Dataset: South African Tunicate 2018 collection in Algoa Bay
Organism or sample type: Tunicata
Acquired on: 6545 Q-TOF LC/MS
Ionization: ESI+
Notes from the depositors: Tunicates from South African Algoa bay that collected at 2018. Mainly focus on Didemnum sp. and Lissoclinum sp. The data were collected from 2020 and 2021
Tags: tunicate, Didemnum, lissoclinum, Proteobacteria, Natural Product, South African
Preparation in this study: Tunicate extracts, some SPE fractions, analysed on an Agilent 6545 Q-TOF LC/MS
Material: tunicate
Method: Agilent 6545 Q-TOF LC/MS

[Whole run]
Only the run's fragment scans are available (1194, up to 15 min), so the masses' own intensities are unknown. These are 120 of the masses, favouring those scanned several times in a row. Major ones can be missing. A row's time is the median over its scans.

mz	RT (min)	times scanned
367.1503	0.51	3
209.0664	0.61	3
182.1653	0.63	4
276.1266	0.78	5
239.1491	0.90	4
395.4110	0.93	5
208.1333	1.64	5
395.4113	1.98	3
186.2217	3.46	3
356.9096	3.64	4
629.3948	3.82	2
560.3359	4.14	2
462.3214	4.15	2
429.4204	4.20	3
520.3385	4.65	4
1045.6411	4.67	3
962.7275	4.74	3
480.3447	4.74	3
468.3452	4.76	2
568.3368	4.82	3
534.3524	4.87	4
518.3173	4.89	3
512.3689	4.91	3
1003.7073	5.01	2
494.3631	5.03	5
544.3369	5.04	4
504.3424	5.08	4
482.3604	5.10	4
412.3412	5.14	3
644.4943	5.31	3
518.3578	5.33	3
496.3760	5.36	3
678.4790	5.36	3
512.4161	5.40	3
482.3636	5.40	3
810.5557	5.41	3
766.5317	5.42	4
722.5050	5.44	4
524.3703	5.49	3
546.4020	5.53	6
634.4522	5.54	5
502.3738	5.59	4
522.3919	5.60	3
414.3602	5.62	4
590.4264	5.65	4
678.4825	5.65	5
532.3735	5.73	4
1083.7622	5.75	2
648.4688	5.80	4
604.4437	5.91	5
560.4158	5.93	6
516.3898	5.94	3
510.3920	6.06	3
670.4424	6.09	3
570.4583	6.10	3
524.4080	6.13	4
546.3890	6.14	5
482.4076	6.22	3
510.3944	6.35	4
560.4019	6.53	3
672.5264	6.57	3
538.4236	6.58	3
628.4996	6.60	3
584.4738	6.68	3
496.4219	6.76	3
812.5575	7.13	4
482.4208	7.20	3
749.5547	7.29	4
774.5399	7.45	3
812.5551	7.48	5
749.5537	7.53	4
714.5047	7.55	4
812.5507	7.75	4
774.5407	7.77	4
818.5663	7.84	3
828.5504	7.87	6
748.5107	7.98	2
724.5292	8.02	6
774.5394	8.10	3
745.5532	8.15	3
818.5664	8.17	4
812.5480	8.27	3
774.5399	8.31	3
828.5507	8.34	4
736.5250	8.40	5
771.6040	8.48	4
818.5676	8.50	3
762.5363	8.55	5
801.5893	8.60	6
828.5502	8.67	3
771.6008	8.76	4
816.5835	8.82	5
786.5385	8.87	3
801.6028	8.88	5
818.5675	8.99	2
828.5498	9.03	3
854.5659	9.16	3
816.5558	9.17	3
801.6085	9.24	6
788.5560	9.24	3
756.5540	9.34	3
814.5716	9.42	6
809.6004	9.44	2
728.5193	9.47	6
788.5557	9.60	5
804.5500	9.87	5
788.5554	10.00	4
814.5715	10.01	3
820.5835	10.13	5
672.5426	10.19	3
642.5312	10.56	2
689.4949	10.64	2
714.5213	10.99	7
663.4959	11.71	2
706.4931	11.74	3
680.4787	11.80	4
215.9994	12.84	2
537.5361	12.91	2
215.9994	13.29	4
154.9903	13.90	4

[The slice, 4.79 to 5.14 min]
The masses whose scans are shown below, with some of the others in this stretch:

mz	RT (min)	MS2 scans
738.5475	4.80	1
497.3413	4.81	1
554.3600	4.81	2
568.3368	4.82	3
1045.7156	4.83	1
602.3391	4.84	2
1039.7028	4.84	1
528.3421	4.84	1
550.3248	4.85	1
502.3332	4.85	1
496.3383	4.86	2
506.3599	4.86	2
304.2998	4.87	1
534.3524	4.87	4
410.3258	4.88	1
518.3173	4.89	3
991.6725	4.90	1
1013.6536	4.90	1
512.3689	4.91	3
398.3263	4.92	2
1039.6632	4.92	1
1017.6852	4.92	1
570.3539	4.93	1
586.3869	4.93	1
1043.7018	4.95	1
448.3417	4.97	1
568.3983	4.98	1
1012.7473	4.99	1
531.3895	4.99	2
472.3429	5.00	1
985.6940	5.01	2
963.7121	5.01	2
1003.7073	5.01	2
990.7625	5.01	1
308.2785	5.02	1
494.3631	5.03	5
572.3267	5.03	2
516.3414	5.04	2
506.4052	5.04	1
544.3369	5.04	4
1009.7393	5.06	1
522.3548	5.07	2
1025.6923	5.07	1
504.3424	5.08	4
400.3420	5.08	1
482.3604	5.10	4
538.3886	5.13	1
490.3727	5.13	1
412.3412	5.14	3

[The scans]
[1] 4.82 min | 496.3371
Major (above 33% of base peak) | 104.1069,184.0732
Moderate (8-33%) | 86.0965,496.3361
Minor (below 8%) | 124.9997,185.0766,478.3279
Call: LPC 16:0, C24H50NO7P, [M+H]+; lysophosphatidylcholine by its class-specific fragments. Branching and the place of the chain on the backbone are not determined.
Peak assignments: 86.0965 C5H12N+; 104.1069 C5H14NO+; 124.9997 C2H6O4P+; 478.3279 C24H49NO6P+ loss of H2O; 496.3361 precursor

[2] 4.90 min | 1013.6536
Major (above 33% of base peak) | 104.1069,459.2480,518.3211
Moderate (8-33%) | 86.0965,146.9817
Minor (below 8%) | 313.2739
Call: Elutes with scan 1, and the two masses fit one molecule, C24H50NO7P, as [M+H]+ there and [2M+Na]+ here. The ion is then C48H100N2NaO14P2+.
Peak assignments: 86.0965 C5H12N+; 104.1069 C5H14NO+; 146.9817 C2H5NaO4P+

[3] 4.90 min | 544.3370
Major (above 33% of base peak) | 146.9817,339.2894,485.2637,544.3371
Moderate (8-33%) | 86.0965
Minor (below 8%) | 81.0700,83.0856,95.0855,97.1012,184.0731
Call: Ion formula C26H52NNaO7P+; adduct and structure open. (p = 0.99).
Peak assignments: 81.0700 C6H9+; 83.0856 C6H11+; 86.0965 C5H12N+; 95.0855 C7H11+; 97.1012 C7H13+; 146.9817 C2H5NaO4P+; 339.2894 C21H39O3+; 485.2637 C23H43NaO7P+ loss of C3H9N; 544.3371 precursor

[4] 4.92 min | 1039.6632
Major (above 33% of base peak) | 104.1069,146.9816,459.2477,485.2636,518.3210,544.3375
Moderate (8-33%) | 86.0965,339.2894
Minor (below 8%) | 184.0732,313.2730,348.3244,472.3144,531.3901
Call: Small ions: 104.1069 C5H14NO+, 86.0965 C5H12N+.

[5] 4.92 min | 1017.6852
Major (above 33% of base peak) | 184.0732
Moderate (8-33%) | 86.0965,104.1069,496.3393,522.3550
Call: Small ions: 104.1069 C5H14NO+, 86.0965 C5H12N+.

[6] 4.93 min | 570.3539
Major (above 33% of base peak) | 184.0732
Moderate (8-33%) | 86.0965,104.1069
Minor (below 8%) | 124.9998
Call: Ion formula C30H53NO7P+; adduct and structure open. (p = 1.00).
Peak assignments: 86.0965 C5H12N+; 104.1069 C5H14NO+; 124.9998 C2H6O4P+

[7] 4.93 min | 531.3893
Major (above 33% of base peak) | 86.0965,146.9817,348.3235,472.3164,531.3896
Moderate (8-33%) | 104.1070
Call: Likely formula C26H57N2O5P ([M+Na]+, ion C26H57N2NaO5P+). (p = 0.81).
Peak assignments: 86.0965 C5H12N+; 104.1070 C5H14NO+; 146.9817 C2H5NaO4P+; 348.3235 C21H43NNaO+ loss of C5H14NO4P; 472.3164 C23H48NNaO5P+ loss of C3H9N; 531.3896 precursor

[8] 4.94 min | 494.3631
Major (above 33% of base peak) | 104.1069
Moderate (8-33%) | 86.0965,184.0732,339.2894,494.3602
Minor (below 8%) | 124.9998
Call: [M+H]+ of LPC O-17:1, C25H52NO6P. (p = 0.91).
Peak assignments: 86.0965 C5H12N+; 104.1069 C5H14NO+; 124.9998 C2H6O4P+; 339.2894 C21H39O3+; 494.3602 precursor

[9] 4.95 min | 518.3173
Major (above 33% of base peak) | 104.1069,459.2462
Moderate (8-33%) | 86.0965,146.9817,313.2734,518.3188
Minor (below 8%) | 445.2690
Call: Appears at about the same time as scan 1, and the two masses fit one molecule, C24H50NO7P, as [M+H]+ there and [M+Na]+ here. Probably LPC 16:0, C24H50NO7P, as [M+Na]+. (p = 0.72).
Peak assignments: 86.0965 C5H12N+; 104.1069 C5H14NO+; 146.9817 C2H5NaO4P+; 313.2734 C19H37O3+; 459.2462 C21H41NaO7P+ loss of C3H9N; 518.3188 precursor

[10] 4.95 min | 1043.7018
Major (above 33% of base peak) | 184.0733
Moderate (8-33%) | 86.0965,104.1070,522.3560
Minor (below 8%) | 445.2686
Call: Ion formula C52H105N2O14P2+; adduct and structure open. (p = 0.99).
Peak assignments: 86.0965 C5H12N+; 104.1070 C5H14NO+

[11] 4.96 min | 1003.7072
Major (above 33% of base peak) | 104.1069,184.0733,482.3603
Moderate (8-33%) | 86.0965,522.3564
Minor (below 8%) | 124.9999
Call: Best ion formula, uncertain: C48H106N2NaO13P2+. This ion alone may not settle the call. (p = 0.66).
Peak assignments: 86.0965 C5H12N+; 104.1069 C5H14NO+

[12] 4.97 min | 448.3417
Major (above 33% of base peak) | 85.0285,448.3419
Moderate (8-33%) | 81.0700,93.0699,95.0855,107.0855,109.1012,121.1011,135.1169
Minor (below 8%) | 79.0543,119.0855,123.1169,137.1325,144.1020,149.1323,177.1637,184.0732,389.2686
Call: Fragments are those of a acylcarnitine. Mass fits CAR 20:4, C27H45NO4, as [M+H]+. Double-bond position and branching are not determined.
Peak assignments: 79.0543 C6H7+; 81.0700 C6H9+; 85.0285 C4H5O2+; 93.0699 C7H9+; 95.0855 C7H11+; 107.0855 C8H11+; 109.1012 C8H13+; 119.0855 C9H11+; 121.1011 C9H13+; 123.1169 C9H15+; 135.1169 C10H15+; 137.1325 C10H17+; 144.1020 C7H14NO2+; 149.1323 C11H17+; 177.1637 C13H21+; 389.2686 C24H37O4+ loss of C3H9N; 448.3419 precursor

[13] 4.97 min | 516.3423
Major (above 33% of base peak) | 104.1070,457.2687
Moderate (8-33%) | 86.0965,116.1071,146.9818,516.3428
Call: Comes out with scan 8, and together they fit one molecule, C25H52NO6P, as [M+H]+ there and [M+Na]+ here. That would make the ion C25H52NNaO6P+.
Peak assignments: 86.0965 C5H12N+; 104.1070 C5H14NO+; 116.1071 C6H14NO+; 146.9818 C2H5NaO4P+; 457.2687 C22H43NaO6P+ loss of C3H9N; 516.3428 precursor

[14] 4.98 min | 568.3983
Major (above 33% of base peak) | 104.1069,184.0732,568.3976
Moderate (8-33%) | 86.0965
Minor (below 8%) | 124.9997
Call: A weak lead: LPC 20:0;O, C28H58NO8P, [M+H]+. (p = 0.79).
Peak assignments: 86.0965 C5H12N+; 104.1069 C5H14NO+; 124.9997 C2H6O4P+; 568.3976 precursor

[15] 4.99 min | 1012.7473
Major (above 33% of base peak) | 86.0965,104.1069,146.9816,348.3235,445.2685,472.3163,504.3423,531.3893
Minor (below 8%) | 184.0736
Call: Small ions: 104.1069 C5H14NO+, 86.0965 C5H12N+.

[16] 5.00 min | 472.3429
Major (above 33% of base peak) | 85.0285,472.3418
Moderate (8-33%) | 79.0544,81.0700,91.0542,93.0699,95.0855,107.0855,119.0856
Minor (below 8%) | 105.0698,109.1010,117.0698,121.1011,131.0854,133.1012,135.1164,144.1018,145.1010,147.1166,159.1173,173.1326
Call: C29H46NO4, [M]+: CAR 22:6 or an isomer (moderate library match). The chain is known only by its carbons and double bonds.
Peak assignments: 79.0544 C6H7+; 81.0700 C6H9+; 85.0285 C4H5O2+; 91.0542 C7H7+; 93.0699 C7H9+; 95.0855 C7H11+; 107.0855 C8H11+; 117.0698 C9H9+; 131.0854 C10H11+; 144.1018 C7H14NO2+; 472.3418 precursor

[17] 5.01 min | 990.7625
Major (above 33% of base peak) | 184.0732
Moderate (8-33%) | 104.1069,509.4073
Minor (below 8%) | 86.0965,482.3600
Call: Small ions: 104.1069 C5H14NO+, 86.0965 C5H12N+.

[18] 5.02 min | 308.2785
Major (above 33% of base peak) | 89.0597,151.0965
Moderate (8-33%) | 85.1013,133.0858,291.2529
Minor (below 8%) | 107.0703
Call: [M+NH4]+ of C16H34O4; a weak lead is 2-[2-(2-decoxyethoxy)ethoxy]ethanol, CCCCCCCCCCOCCOCCOCCO or something close to it. (p = 0.56). Likely class: Organooxygen compounds.
Peak assignments: 85.1013 C6H13+; 107.0703 C4H11O3+; 151.0965 C6H15O4+ loss of C10H23N; 291.2529 C16H35O4+ loss of NH3

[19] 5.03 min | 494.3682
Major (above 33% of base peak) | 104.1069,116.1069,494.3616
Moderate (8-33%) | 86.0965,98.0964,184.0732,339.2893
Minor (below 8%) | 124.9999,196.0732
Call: Small ions: 104.1069 C5H14NO+, 98.0964 C6H12N+, 86.0965 C5H12N+.

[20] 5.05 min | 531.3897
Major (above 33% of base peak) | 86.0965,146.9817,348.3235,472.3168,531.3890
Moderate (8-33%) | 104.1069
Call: Likely formula C26H57N2O5P ([M+Na]+, ion C26H57N2NaO5P+). (p = 0.81).
Peak assignments: 86.0965 C5H12N+; 104.1069 C5H14NO+; 146.9817 C2H5NaO4P+; 348.3235 C21H43NNaO+ loss of C5H14NO4P; 472.3168 C23H48NNaO5P+ loss of C3H9N; 531.3890 precursor

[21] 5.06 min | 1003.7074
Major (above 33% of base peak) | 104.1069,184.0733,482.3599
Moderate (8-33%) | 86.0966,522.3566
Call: Best ion formula, uncertain: C48H106N2NaO13P2+. This ion alone may not settle the call. (p = 0.64).
Peak assignments: 86.0966 C5H12N+; 104.1069 C5H14NO+

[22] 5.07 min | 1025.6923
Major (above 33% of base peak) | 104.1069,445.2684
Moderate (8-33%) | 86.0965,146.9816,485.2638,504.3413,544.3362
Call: Best ion formula, uncertain: C52H103N2O13P2+. This ion alone may not settle the call. (p = 0.65).
Peak assignments: 86.0965 C5H12N+; 104.1069 C5H14NO+

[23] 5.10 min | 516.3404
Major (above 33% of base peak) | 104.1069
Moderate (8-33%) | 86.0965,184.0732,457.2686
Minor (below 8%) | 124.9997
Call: Elutes with scan 8, and the two masses fit one molecule, C25H52NO6P, as [M+H]+ there and [M+Na]+ here. That would make the ion C25H52NNaO6P+.
Peak assignments: 86.0965 C5H12N+; 104.1069 C5H14NO+; 457.2686 C22H43NaO6P+ loss of C3H9N

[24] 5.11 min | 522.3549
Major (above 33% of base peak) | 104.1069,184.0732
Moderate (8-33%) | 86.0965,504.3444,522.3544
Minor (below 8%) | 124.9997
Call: LPC 18:1, C26H52NO7P, [M+H]+; lysophosphatidylcholine by its class-specific fragments.
Peak assignments: 86.0965 C5H12N+; 104.1069 C5H14NO+; 124.9997 C2H6O4P+; 504.3444 C26H51NO6P+ loss of H2O; 522.3544 precursor

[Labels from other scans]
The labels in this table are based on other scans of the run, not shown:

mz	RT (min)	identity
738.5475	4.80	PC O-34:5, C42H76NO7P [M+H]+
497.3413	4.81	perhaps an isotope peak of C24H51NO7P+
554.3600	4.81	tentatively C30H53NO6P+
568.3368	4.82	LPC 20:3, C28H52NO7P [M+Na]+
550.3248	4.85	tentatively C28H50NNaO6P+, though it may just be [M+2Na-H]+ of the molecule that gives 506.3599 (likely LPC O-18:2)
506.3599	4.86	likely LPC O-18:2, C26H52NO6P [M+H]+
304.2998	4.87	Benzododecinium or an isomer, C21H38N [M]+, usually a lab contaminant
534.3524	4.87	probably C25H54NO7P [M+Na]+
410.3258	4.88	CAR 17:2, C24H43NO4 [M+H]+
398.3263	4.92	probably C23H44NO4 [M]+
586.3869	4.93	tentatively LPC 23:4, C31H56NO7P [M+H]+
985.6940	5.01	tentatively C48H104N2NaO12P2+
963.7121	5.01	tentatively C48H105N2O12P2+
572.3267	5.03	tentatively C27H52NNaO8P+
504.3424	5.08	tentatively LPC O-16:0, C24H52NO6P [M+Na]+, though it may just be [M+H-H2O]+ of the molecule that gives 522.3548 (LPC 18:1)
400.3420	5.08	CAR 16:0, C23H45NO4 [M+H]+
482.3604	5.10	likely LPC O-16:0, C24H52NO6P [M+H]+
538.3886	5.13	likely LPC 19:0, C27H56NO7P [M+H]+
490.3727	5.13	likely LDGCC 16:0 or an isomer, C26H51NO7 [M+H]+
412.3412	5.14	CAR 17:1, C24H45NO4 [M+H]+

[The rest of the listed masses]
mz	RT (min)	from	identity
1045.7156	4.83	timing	probably [2M+Na]+ of the molecule that gives 534.3524 (C25H54NO7P)
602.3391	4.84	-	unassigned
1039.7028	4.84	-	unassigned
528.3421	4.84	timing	probably [M+Na]+ of the molecule that gives 506.3599 (likely LPC O-18:2)
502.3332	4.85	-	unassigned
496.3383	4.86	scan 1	LPC 16:0, C24H50NO7P [M+H]+
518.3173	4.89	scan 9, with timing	probably [M+Na]+ of the molecule that gives 496.3383 (LPC 16:0)
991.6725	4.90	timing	probably [2M+H]+ of the molecule that gives 496.3383 (LPC 16:0)
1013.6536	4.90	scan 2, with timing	probably [2M+Na]+ of the molecule that gives 496.3383 (LPC 16:0)
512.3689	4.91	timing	probably [M+H]+ of the molecule that gives 534.3524 (C25H54NO7P)
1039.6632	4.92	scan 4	unassigned
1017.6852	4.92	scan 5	unassigned
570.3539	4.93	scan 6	C30H53NO7P+
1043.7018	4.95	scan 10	C52H105N2O14P2+
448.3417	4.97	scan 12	CAR 20:4, C27H45NO4 [M+H]+
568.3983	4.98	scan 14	tentatively LPC 20:0;O, C28H58NO8P [M+H]+
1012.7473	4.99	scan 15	unassigned
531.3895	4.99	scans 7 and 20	probably C26H57N2O5P [M+Na]+
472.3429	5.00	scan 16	tentatively CAR 22:6 or an isomer, C29H46NO4 [M]+
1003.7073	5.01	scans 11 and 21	tentatively C48H106N2NaO13P2+
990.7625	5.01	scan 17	unassigned
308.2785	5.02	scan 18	tentatively 2-[2-(2-decoxyethoxy)ethoxy]ethanol or an isomer, C16H34O4 [M+NH4]+, usually a lab contaminant
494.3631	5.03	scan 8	LPC O-17:1, C25H52NO6P [M+H]+
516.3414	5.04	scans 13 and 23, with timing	probably [M+Na]+ of the molecule that gives 494.3631 (LPC O-17:1)
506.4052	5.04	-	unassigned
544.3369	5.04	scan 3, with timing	probably [M+Na]+ of the molecule that gives 522.3548 (LPC 18:1)
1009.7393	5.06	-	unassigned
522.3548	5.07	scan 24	LPC 18:1, C26H52NO7P [M+H]+
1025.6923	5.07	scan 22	tentatively C52H103N2O13P2+

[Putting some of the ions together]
- At 4.86 min, 4 masses probably come from one molecule, LPC 16:0 (C24H50NO7P): 496.3383 [M+H]+, 518.3173 [M+Na]+, 991.6725 [2M+H]+ and 1013.6536 [2M+Na]+.
- At 4.86 min, 2 masses probably come from one molecule, likely LPC O-18:2 (C26H52NO6P): 506.3599 [M+H]+ and 528.3421 [M+Na]+.
- At 4.87 min, 3 masses probably come from one molecule, C25H54NO7P: 534.3524 [M+Na]+, 512.3689 [M+H]+ and 1045.7156 [2M+Na]+.
- At 5.03 min, 2 masses probably come from one molecule, LPC O-17:1 (C25H52NO6P): 494.3631 [M+H]+ and 516.3414 [M+Na]+.
- At 5.07 min, 2 masses probably come from one molecule, LPC 18:1 (C26H52NO7P): 522.3548 [M+H]+ and 544.3369 [M+Na]+.